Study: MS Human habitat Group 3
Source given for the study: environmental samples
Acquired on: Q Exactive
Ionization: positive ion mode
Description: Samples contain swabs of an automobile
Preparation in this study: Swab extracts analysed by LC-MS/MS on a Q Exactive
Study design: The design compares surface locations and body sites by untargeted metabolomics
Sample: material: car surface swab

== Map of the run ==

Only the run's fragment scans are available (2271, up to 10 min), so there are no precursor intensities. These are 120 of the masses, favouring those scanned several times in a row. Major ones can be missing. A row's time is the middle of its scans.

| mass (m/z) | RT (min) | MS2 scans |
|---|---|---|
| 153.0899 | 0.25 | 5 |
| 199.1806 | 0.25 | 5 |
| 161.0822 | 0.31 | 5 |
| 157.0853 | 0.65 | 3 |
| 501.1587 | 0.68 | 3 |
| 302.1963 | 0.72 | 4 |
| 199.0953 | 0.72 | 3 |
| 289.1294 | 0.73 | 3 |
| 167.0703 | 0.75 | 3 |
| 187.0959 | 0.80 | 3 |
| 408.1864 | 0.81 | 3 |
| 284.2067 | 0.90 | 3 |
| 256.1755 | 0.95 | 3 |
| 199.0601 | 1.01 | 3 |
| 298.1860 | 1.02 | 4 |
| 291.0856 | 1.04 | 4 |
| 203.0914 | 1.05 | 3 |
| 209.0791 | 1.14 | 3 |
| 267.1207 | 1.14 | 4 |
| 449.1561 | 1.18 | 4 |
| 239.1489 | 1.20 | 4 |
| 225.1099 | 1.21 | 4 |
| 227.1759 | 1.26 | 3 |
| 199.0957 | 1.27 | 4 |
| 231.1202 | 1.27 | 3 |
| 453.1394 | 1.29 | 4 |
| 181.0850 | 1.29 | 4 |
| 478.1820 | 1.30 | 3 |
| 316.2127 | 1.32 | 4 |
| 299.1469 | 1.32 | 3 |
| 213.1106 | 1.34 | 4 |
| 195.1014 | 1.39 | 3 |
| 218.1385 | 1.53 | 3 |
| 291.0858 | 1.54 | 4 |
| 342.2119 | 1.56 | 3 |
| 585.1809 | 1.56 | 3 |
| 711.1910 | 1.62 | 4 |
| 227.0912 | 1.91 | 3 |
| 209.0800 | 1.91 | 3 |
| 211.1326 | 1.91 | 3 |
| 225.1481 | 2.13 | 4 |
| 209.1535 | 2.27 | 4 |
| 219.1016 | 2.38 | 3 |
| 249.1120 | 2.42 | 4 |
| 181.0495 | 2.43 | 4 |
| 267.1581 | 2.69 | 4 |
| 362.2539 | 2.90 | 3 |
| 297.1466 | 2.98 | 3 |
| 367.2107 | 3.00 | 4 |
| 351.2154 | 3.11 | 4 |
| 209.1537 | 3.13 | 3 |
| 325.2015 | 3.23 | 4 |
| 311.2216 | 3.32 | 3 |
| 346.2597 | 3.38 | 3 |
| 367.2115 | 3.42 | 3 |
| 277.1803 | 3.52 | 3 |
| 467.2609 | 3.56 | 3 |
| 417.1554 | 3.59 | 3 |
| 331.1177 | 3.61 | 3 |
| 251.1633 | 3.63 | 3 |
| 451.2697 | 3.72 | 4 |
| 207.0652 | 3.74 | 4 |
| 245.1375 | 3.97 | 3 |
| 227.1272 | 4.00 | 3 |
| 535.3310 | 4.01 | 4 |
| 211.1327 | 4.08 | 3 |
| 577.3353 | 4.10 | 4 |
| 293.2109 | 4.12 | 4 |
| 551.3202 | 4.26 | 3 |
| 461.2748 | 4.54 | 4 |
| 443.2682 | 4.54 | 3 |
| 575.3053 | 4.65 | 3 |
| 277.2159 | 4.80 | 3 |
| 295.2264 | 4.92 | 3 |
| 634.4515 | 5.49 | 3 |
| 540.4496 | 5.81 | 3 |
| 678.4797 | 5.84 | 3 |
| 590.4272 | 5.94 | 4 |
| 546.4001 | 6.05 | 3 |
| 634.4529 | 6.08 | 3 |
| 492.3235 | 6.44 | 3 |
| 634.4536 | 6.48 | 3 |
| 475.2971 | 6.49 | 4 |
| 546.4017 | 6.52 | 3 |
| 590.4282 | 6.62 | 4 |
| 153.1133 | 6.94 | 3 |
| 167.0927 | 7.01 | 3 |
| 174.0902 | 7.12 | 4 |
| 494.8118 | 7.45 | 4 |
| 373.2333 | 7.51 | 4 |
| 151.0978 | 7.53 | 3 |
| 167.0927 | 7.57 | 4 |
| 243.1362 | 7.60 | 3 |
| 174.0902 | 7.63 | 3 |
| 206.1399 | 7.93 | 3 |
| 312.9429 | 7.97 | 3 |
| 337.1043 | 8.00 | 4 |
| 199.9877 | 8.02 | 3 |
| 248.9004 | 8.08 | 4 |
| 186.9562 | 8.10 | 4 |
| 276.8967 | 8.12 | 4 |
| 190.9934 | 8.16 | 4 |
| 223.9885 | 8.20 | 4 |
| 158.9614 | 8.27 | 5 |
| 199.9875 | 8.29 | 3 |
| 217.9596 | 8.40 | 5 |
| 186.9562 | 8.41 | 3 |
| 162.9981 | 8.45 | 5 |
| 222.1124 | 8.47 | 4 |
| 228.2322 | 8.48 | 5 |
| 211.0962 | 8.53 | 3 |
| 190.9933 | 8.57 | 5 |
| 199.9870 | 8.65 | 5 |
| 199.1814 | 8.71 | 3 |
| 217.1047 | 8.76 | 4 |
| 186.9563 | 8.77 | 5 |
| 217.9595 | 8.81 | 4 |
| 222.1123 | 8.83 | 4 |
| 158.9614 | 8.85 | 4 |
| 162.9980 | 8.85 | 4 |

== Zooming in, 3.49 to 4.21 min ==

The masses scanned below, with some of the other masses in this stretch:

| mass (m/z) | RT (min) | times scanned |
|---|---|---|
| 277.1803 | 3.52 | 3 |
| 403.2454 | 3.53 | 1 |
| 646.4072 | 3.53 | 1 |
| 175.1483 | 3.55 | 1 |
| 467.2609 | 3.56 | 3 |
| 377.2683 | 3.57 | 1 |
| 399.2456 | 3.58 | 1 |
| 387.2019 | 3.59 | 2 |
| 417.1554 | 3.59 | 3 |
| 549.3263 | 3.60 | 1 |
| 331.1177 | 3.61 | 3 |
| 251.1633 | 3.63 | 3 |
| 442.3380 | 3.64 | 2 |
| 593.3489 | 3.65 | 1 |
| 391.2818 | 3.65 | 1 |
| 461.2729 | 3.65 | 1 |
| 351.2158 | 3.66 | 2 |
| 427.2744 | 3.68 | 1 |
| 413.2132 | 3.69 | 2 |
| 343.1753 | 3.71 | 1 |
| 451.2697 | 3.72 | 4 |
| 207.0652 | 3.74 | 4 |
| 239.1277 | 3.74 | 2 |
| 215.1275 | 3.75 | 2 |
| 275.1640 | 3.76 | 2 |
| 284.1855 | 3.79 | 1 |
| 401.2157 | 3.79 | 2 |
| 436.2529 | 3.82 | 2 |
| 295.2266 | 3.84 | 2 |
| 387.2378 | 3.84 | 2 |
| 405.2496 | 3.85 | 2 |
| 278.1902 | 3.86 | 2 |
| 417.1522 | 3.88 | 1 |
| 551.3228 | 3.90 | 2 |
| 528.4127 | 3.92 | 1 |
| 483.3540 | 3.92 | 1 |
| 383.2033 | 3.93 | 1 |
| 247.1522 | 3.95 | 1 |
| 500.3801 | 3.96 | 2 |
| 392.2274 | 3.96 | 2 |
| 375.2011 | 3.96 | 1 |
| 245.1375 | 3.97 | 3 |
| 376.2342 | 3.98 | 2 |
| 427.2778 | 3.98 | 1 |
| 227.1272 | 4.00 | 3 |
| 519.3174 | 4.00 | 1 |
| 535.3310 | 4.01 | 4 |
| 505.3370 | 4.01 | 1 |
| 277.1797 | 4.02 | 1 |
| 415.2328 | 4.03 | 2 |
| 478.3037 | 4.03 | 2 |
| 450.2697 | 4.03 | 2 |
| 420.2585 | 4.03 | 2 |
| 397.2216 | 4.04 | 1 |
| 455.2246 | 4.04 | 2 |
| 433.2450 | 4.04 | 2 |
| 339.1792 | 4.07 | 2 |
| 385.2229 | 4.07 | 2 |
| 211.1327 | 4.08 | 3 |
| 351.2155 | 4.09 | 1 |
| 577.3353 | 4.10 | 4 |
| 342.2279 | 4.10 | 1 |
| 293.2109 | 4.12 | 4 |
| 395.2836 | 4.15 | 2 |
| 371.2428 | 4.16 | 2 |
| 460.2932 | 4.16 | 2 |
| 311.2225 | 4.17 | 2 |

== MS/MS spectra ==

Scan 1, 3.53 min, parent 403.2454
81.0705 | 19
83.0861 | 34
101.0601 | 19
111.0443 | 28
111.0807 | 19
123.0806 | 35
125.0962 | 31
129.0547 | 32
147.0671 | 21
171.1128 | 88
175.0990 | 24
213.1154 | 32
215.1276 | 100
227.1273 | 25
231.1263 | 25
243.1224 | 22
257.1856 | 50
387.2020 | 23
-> Low-mass fragments fit 171.1128 C8H15N2O2+, 147.0671 C7H7N4+, 129.0547 C6H9O3+, 111.0807 C7H11O+, 111.0443 C6H7O2+, 101.0601 C5H9O2+, 83.0861 C6H11+, 81.0705 C6H9+. No formula scored well. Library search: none.

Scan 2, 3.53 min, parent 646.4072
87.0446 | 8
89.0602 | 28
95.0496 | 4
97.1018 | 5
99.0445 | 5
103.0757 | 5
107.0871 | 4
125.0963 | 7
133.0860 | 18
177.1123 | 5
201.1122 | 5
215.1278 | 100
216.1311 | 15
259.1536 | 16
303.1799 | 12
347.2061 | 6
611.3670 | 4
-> Low-mass fragments fit 99.0445 C5H7O2+, 97.1018 C7H13+, 89.0602 C4H9O2+, 87.0446 C4H7O2+. Possible markers: 89.0602 (polyethylene glycol unit). No formula scored well. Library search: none.

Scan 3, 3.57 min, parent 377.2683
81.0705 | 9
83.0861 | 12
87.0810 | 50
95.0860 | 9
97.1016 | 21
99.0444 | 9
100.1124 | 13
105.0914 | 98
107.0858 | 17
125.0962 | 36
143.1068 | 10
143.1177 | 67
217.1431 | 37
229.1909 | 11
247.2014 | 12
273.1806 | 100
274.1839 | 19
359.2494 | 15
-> Ion formula probably C23H37O4+. This ion alone may not settle the call.
Peak formulas, by exact mass:
217.1431: C11H21O4+
143.1068: C8H15O2+
107.0858: C8H11+
105.0914: C5H13O2+
99.0444: C5H7O2+
97.1016: C7H13+
95.0860: C7H11+
87.0810: C5H11O+
83.0861: C6H11+
81.0705: C6H9+

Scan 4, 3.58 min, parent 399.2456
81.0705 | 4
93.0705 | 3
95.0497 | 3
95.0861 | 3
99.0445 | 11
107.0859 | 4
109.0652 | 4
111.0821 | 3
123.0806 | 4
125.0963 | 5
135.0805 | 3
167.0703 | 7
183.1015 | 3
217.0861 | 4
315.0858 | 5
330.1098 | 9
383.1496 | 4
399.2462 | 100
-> Low-mass fragments fit 109.0652 C7H9O+, 107.0859 C8H11+, 99.0445 C5H7O2+, 95.0861 C7H11+, 95.0497 C6H7O+, 93.0705 C7H9+, 81.0705 C6H9+. No formula scored well. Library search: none.

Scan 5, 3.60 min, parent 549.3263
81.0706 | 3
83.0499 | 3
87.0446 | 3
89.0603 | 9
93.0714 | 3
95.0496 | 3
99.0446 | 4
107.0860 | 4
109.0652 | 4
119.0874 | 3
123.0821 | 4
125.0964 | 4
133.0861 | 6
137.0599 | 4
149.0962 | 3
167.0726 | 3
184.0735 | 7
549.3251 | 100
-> Low-mass fragments fit 149.0962 C10H13O+, 109.0652 C7H9O+, 107.0860 C8H11+, 99.0446 C5H7O2+, 95.0496 C6H7O+, 89.0603 C4H9O2+, 87.0446 C4H7O2+. Possible markers: 89.0603 (polyethylene glycol unit). No formula scored well. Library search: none.

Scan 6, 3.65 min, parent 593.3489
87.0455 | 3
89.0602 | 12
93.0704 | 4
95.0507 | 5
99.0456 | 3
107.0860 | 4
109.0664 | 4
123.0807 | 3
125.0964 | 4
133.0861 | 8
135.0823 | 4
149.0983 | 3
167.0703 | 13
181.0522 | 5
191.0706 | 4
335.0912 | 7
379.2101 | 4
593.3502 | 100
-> Ion formula probably C27H54NaO12+. This ion alone may not settle the call.

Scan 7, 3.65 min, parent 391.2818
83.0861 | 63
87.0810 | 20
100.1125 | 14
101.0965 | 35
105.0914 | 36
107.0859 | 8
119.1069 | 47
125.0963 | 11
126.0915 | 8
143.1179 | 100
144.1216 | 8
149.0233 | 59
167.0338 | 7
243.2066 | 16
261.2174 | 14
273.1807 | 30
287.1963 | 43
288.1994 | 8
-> Low-mass fragments fit 143.1179 C7H15N2O+, 126.0915 C7H12NO+, 119.1069 C6H15O2+, 107.0859 C8H11+, 105.0914 C5H13O2+, 101.0965 C6H13O+, 100.1125 C6H14N+, 87.0810 C5H11O+, 83.0861 C6H11+. No formula scored well. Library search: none.

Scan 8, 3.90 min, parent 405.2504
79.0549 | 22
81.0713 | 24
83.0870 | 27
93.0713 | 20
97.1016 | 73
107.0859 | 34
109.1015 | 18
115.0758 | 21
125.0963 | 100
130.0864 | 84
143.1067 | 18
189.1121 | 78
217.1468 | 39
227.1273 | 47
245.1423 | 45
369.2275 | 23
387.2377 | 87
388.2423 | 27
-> Low-mass fragments fit 143.1067 C8H15O2+, 130.0864 C6H12NO2+, 115.0758 C6H11O2+, 109.1015 C8H13+, 107.0859 C8H11+, 97.1016 C7H13+, 79.0549 C6H7+. No formula scored well. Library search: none.

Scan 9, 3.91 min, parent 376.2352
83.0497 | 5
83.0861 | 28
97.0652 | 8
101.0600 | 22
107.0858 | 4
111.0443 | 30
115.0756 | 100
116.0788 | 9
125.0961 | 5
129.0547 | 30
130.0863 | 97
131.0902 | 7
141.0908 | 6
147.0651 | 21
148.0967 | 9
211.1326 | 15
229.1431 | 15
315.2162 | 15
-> Low-mass fragments fit 148.0967 C6H14NO3+, 141.0908 C8H13O2+, 130.0863 C6H12NO2+, 129.0547 C6H9O3+, 115.0756 C6H11O2+, 111.0443 C6H7O2+, 101.0600 C5H9O2+, 97.0652 C6H9O+, 83.0861 C6H11+, 83.0497 C5H7O+. No formula scored well. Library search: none.

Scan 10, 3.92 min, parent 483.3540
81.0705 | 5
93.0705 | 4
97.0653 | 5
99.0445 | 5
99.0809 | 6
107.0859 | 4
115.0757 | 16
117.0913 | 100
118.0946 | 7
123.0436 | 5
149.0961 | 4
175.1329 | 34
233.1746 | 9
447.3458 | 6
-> [M+H]+ of C24H50O9; probably PPG (8), CC(O)COC(C)COC(C)COC(C)COC(C)COC(C)COC(C)COC(C)CO or a near isomer. Class: Organooxygen compounds.
Structure candidates for C24H50O9 [M+H]+, most likely first:
32% PPG (8), CC(O)COC(C)COC(C)COC(C)COC(C)COC(C)COC(C)COC(C)CO
6% CC(O)COC(C)COC(C)COC(C)COCC(C)OCC(C)OCC(C)OCC(C)O
62% something else
Peak formulas, by exact mass:
233.1746: C12H25O4+
175.1329: C9H19O3+
149.0961: C10H13O+
123.0436: C7H7O2+
117.0913: C6H13O2+
115.0757: C6H11O2+
107.0859: C8H11+
99.0809: C6H11O+
99.0445: C5H7O2+
97.0653: C6H9O+
93.0705: C7H9+
81.0705: C6H9+

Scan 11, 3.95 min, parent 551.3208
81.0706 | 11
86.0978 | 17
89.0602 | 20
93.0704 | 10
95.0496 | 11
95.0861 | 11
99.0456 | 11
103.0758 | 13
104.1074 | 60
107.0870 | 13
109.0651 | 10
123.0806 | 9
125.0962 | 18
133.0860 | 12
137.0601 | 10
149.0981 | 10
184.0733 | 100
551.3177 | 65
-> Low-mass fragments fit 137.0601 C8H9O2+, 109.0651 C7H9O+, 104.1074 C5H14NO+, 103.0758 C5H11O2+, 95.0861 C7H11+, 95.0496 C6H7O+, 93.0704 C7H9+, 89.0602 C4H9O2+, 81.0706 C6H9+. Possible markers: 104.1074 (choline), 89.0602 (polyethylene glycol unit). No formula scored well. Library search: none.

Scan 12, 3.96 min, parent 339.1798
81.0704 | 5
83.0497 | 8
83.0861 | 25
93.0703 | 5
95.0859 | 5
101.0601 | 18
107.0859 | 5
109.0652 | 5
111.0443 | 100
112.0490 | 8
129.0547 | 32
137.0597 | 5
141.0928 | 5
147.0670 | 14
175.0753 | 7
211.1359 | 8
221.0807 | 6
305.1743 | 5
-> Ion formula probably C18H27O6+.
Peak formulas, by exact mass:
221.0807: C12H13O4+
175.0753: C11H11O2+
137.0597: C8H9O2+
129.0547: C6H9O3+
111.0443: C6H7O2+
109.0652: C7H9O+
107.0859: C8H11+
101.0601: C5H9O2+
95.0859: C7H11+
93.0703: C7H9+
83.0861: C6H11+
83.0497: C5H7O+
81.0704: C6H9+

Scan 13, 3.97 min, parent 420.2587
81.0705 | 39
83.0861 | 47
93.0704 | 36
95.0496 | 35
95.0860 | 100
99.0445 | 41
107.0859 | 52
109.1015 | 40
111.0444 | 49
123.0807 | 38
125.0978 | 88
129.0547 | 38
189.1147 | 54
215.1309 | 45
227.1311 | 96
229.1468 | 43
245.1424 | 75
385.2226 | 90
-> Neutral losses: H2O + NH3 to 385.2226. Candidate ion formulas, none certain: C20H38NO8+ 0.67. If C20H38NO8+: peaks explained: 385.2226 C20H33O7+, 129.0547 C6H9O3+, 111.0444 C6H7O2+, 109.1015 C8H13+, 107.0859 C8H11+, 99.0445 C5H7O2+, 95.0860 C7H11+, 95.0496 C6H7O+, 93.0704 C7H9+, 83.0861 C6H11+, 81.0705 C6H9+. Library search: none.

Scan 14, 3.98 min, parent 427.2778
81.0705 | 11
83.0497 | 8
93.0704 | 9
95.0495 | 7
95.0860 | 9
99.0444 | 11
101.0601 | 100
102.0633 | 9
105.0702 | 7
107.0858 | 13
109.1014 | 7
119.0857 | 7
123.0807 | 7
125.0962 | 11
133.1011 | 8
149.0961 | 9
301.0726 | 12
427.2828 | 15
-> Low-mass fragments fit 149.0961 C10H13O+, 119.0857 C9H11+, 109.1014 C8H13+, 107.0858 C8H11+, 105.0702 C8H9+, 101.0601 C5H9O2+, 99.0444 C5H7O2+, 95.0860 C7H11+, 95.0495 C6H7O+, 93.0704 C7H9+, 83.0497 C5H7O+, 81.0705 C6H9+. No formula scored well. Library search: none.

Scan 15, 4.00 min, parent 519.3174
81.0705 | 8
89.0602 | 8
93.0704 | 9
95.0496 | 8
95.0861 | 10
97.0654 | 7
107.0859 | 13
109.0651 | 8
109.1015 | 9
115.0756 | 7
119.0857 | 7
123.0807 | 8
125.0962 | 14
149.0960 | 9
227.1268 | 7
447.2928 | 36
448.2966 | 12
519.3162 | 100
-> Low-mass fragments fit 149.0960 C10H13O+, 119.0857 C9H11+, 115.0756 C6H11O2+, 109.1015 C8H13+, 109.0651 C7H9O+, 107.0859 C8H11+, 97.0654 C6H9O+, 95.0861 C7H11+, 95.0496 C6H7O+, 93.0704 C7H9+, 89.0602 C4H9O2+, 81.0705 C6H9+. Possible markers: 89.0602 (polyethylene glycol unit). No formula scored well. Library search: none.

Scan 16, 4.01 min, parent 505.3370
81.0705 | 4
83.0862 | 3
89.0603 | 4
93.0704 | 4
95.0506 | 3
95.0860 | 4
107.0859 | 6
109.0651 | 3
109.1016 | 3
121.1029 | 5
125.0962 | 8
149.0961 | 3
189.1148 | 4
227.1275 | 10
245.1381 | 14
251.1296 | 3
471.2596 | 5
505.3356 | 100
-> Low-mass fragments fit 149.0961 C10H13O+, 109.1016 C8H13+, 109.0651 C7H9O+, 107.0859 C8H11+, 95.0860 C7H11+, 93.0704 C7H9+, 89.0603 C4H9O2+, 83.0862 C6H11+, 81.0705 C6H9+. Possible markers: 89.0603 (polyethylene glycol unit). No formula scored well. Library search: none.

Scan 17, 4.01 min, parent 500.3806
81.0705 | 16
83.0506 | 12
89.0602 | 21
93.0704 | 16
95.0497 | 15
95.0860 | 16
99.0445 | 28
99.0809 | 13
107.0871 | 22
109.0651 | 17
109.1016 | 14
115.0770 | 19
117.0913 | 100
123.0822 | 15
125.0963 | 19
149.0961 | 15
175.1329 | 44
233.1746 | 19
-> Appears at about the same time as scan 10, and the two masses fit one molecule, C24H50O9, as [M+H]+ there and [M+NH4]+ here. Tentatively PPG (8), CC(O)COC(C)COC(C)COC(C)COC(C)COC(C)COC(C)COC(C)CO or a related isomer (C24H50O9, [M+NH4]+).
Structure candidates for C24H50O9 [M+NH4]+, most likely first:
22% PPG (8), CC(O)COC(C)COC(C)COC(C)COC(C)COC(C)COC(C)COC(C)CO
4% CC(O)COC(C)COC(C)COC(C)COCC(C)OCC(C)OCC(C)OCC(C)O
3% OCCCOCCCOCCCOCCCOCCCOCCCOCCCOCCCO
71% something else
Peak formulas, by exact mass:
233.1746: C12H25O4+
175.1329: C9H19O3+
149.0961: C10H13O+
117.0913: C6H13O2+
109.1016: C8H13+
109.0651: C7H9O+
99.0809: C6H11O+
99.0445: C5H7O2+
95.0860: C7H11+
95.0497: C6H7O+
93.0704: C7H9+
89.0602: C4H9O2+
81.0705: C6H9+

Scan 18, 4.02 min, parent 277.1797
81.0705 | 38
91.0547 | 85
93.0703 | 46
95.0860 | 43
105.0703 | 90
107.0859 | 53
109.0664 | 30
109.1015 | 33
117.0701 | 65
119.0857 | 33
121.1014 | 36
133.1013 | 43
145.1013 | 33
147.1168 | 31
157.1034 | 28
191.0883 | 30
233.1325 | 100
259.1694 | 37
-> Neutral losses: H2O to 259.1694. Low-mass fragments fit 147.1168 C11H15+, 145.1013 C11H13+, 121.1014 C9H13+, 119.0857 C9H11+, 117.0701 C9H9+, 109.1015 C8H13+, 107.0859 C8H11+, 105.0703 C8H9+, 95.0860 C7H11+, 93.0703 C7H9+, 91.0547 C7H7+, 81.0705 C6H9+. Possible markers: 91.0547 (benzyl or tropylium). No formula scored well. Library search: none.

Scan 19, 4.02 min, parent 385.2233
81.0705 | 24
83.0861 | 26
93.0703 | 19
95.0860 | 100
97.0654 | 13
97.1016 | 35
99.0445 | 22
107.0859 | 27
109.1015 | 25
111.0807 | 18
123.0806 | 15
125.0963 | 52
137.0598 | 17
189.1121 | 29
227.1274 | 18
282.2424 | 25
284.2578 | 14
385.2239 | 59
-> Ion formula probably C20H33O7+. This ion alone may not settle the call.
Peak formulas, by exact mass:
385.2239: C20H33O7+ (precursor)
227.1274: C12H19O4+
189.1121: C9H17O4+
137.0598: C8H9O2+
111.0807: C7H11O+
109.1015: C8H13+
107.0859: C8H11+
99.0445: C5H7O2+
97.1016: C7H13+
97.0654: C6H9O+
95.0860: C7H11+
93.0703: C7H9+
83.0861: C6H11+
81.0705: C6H9+

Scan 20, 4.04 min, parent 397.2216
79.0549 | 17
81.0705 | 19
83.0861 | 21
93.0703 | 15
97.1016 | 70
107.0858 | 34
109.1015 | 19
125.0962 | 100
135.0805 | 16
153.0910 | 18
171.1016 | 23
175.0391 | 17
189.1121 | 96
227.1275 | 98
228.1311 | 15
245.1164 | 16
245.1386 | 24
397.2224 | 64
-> Ion formula probably C21H33O7+. This ion alone may not settle the call.
Peak formulas, by exact mass:
397.2224: C21H33O7+ (precursor)
245.1386: C12H21O5+
227.1275: C12H19O4+
189.1121: C9H17O4+
175.0391: C10H7O3+
171.1016: C9H15O3+
153.0910: C9H13O2+
109.1015: C8H13+
107.0858: C8H11+
97.1016: C7H13+
93.0703: C7H9+
83.0861: C6H11+
81.0705: C6H9+
79.0549: C6H7+

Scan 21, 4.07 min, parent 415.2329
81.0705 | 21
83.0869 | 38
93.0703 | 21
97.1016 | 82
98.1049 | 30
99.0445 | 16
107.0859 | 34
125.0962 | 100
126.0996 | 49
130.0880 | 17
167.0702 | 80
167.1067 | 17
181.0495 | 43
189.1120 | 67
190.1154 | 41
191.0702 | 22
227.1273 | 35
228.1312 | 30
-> Ion formula probably C21H35O8+.
Peak formulas, by exact mass:
227.1273: C12H19O4+
191.0702: C11H11O3+
189.1120: C9H17O4+
181.0495: C9H9O4+
167.1067: C10H15O2+
167.0702: C9H11O3+
107.0859: C8H11+
99.0445: C5H7O2+
97.1016: C7H13+
93.0703: C7H9+
81.0705: C6H9+

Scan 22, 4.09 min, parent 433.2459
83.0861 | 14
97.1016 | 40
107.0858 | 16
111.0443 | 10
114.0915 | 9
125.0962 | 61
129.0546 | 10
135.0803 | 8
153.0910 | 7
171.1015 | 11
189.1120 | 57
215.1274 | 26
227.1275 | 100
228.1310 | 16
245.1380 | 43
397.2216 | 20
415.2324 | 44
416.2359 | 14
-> Reads as magnesium adduct ion (MgC18H39N3O5S+).

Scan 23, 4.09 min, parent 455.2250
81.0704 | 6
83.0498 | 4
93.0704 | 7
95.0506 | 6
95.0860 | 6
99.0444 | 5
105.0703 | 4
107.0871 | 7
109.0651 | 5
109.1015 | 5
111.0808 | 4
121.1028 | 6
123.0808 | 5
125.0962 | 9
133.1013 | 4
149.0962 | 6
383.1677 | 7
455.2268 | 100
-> Ion formula probably C21H36NaO9+.
Peak formulas, by exact mass:
455.2268: C21H36NaO9+ (precursor)
383.1677: C17H28NaO8+ loss of C4H8O
149.0962: C10H13O+
111.0808: C7H11O+
109.1015: C8H13+
109.0651: C7H9O+
105.0703: C8H9+
99.0444: C5H7O2+
95.0860: C7H11+
93.0704: C7H9+
83.0498: C5H7O+
81.0704: C6H9+

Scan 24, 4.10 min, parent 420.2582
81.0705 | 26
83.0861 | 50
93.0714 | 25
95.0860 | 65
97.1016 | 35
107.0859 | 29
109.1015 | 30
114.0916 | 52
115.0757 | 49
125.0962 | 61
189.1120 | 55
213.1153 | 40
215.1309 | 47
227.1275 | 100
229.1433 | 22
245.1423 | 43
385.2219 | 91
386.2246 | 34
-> Ion formula probably C20H38NO8+.
Peak formulas, by exact mass:
385.2219: C20H33O7+ loss of H2O + NH3
229.1433: C12H21O4+
227.1275: C12H19O4+
215.1309: C14H17NO+•
213.1153: C14H15NO+•
189.1120: C9H17O4+
115.0757: C6H11O2+
109.1015: C8H13+
107.0859: C8H11+
97.1016: C7H13+
95.0860: C7H11+
83.0861: C6H11+
81.0705: C6H9+

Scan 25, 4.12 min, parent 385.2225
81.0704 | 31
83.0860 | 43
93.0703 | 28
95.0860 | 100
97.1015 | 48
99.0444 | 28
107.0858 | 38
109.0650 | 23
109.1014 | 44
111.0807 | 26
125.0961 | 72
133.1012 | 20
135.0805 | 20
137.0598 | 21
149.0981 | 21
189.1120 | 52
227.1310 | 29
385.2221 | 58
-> Ion formula probably C20H33O7+. This ion alone may not settle the call.
Peak formulas, by exact mass:
385.2221: C20H33O7+ (precursor)
189.1120: C9H17O4+
137.0598: C8H9O2+
111.0807: C7H11O+
109.1014: C8H13+
109.0650: C7H9O+
107.0858: C8H11+
99.0444: C5H7O2+
97.1015: C7H13+
95.0860: C7H11+
93.0703: C7H9+
83.0860: C6H11+
81.0704: C6H9+

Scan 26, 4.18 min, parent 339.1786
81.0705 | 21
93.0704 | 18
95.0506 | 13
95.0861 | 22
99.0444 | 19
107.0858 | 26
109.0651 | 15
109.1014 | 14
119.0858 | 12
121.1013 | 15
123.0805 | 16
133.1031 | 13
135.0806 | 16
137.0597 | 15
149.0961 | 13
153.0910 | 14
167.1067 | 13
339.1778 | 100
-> Ion formula probably C16H28NaO6+. This ion alone may not settle the call.
Peak formulas, by exact mass:
339.1778: C16H28NaO6+ (precursor)
167.1067: C10H15O2+
153.0910: C9H13O2+
149.0961: C10H13O+
137.0597: C8H9O2+
121.1013: C9H13+
119.0858: C9H11+
109.1014: C8H13+
109.0651: C7H9O+
107.0858: C8H11+
99.0444: C5H7O2+
95.0861: C7H11+
93.0704: C7H9+
81.0705: C6H9+

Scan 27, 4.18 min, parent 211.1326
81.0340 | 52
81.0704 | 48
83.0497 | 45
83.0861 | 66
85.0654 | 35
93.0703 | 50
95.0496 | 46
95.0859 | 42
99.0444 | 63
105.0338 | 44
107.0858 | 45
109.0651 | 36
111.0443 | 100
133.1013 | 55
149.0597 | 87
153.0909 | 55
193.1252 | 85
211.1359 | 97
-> Low-mass fragments fit 111.0443 C6H7O2+, 109.0651 C7H9O+, 107.0858 C8H11+, 99.0444 C5H7O2+, 95.0859 C7H11+, 95.0496 C6H7O+, 93.0703 C7H9+, 85.0654 C5H9O+, 83.0861 C6H11+, 83.0497 C5H7O+, 81.0704 C6H9+, 81.0340 C5H5O+. No formula scored well. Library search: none.

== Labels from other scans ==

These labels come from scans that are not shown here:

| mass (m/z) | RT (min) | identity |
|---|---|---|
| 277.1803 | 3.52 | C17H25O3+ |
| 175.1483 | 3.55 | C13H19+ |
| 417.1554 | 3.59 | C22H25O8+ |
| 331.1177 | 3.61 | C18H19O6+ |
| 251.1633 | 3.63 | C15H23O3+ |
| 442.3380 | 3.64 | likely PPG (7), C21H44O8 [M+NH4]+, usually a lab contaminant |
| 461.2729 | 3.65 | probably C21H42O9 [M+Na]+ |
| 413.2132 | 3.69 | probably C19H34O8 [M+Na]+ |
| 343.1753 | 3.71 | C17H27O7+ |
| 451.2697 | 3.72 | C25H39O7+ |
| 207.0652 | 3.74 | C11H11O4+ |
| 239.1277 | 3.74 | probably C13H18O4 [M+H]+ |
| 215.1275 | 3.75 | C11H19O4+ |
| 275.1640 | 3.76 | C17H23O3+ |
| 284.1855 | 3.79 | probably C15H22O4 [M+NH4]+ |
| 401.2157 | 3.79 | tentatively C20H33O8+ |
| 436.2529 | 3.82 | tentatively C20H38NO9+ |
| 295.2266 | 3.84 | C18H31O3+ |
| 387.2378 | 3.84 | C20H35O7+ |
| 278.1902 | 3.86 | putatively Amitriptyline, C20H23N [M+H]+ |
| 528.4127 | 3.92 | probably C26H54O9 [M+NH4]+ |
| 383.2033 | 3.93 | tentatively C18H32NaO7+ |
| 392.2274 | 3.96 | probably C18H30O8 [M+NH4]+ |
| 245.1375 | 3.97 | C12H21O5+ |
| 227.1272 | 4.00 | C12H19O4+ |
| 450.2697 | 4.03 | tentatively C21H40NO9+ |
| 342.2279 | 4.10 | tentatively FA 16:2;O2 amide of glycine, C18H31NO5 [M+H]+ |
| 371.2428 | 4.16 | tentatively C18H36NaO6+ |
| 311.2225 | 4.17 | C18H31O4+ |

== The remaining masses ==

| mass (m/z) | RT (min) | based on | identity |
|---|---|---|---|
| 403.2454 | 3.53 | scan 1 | unlabelled |
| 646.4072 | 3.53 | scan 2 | unlabelled |
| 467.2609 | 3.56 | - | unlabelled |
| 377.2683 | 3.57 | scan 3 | tentatively C23H37O4+ |
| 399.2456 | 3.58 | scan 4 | unlabelled |
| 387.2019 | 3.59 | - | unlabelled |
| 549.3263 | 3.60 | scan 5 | unlabelled |
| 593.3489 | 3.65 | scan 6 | tentatively C27H54NaO12+ |
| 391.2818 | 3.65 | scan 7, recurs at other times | unlabelled (perhaps background, or a peak's tail) |
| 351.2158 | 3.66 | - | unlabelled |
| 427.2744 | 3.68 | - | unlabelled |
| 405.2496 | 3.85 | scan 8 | unlabelled |
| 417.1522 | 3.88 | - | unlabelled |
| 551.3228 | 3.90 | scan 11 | unlabelled |
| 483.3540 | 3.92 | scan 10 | likely PPG (8) or an isomer, C24H50O9 [M+H]+, usually a lab contaminant |
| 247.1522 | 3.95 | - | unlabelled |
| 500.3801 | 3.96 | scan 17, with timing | probably [M+NH4]+ of the molecule that gives 483.3540 (likely PPG (8) or an isomer), usually a lab contaminant |
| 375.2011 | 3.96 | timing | probably [M+H]+ of the molecule that gives 392.2274 (C18H30O8) |
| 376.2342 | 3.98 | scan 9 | unlabelled |
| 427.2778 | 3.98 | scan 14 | unlabelled |
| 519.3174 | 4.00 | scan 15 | unlabelled |
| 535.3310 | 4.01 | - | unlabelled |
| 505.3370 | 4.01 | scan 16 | unlabelled |
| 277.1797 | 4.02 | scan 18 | unlabelled |
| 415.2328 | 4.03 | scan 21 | tentatively C21H35O8+ |
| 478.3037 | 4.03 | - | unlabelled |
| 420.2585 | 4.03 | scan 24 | tentatively C20H38NO8+ |
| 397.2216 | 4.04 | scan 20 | tentatively C21H33O7+ |
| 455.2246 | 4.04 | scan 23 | tentatively C21H36NaO9+ |
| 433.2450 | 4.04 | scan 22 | probably a magnesium adduct ion |
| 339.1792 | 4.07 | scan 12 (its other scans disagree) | tentatively C18H27O6+ |
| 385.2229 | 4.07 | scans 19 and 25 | tentatively C20H33O7+ |
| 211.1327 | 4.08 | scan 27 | unlabelled |
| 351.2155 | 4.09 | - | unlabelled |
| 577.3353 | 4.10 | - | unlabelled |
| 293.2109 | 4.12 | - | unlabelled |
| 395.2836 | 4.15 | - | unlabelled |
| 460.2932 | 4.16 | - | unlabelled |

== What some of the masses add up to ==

- At 3.92 min, 2 masses probably come from one molecule, likely PPG (8) or an isomer (C24H50O9), usually a lab contaminant: 483.3540 [M+H]+ and 500.3801 [M+NH4]+.
- At 3.96 min, 2 masses probably come from one molecule, C18H30O8: 392.2274 [M+NH4]+ and 375.2011 [M+H]+.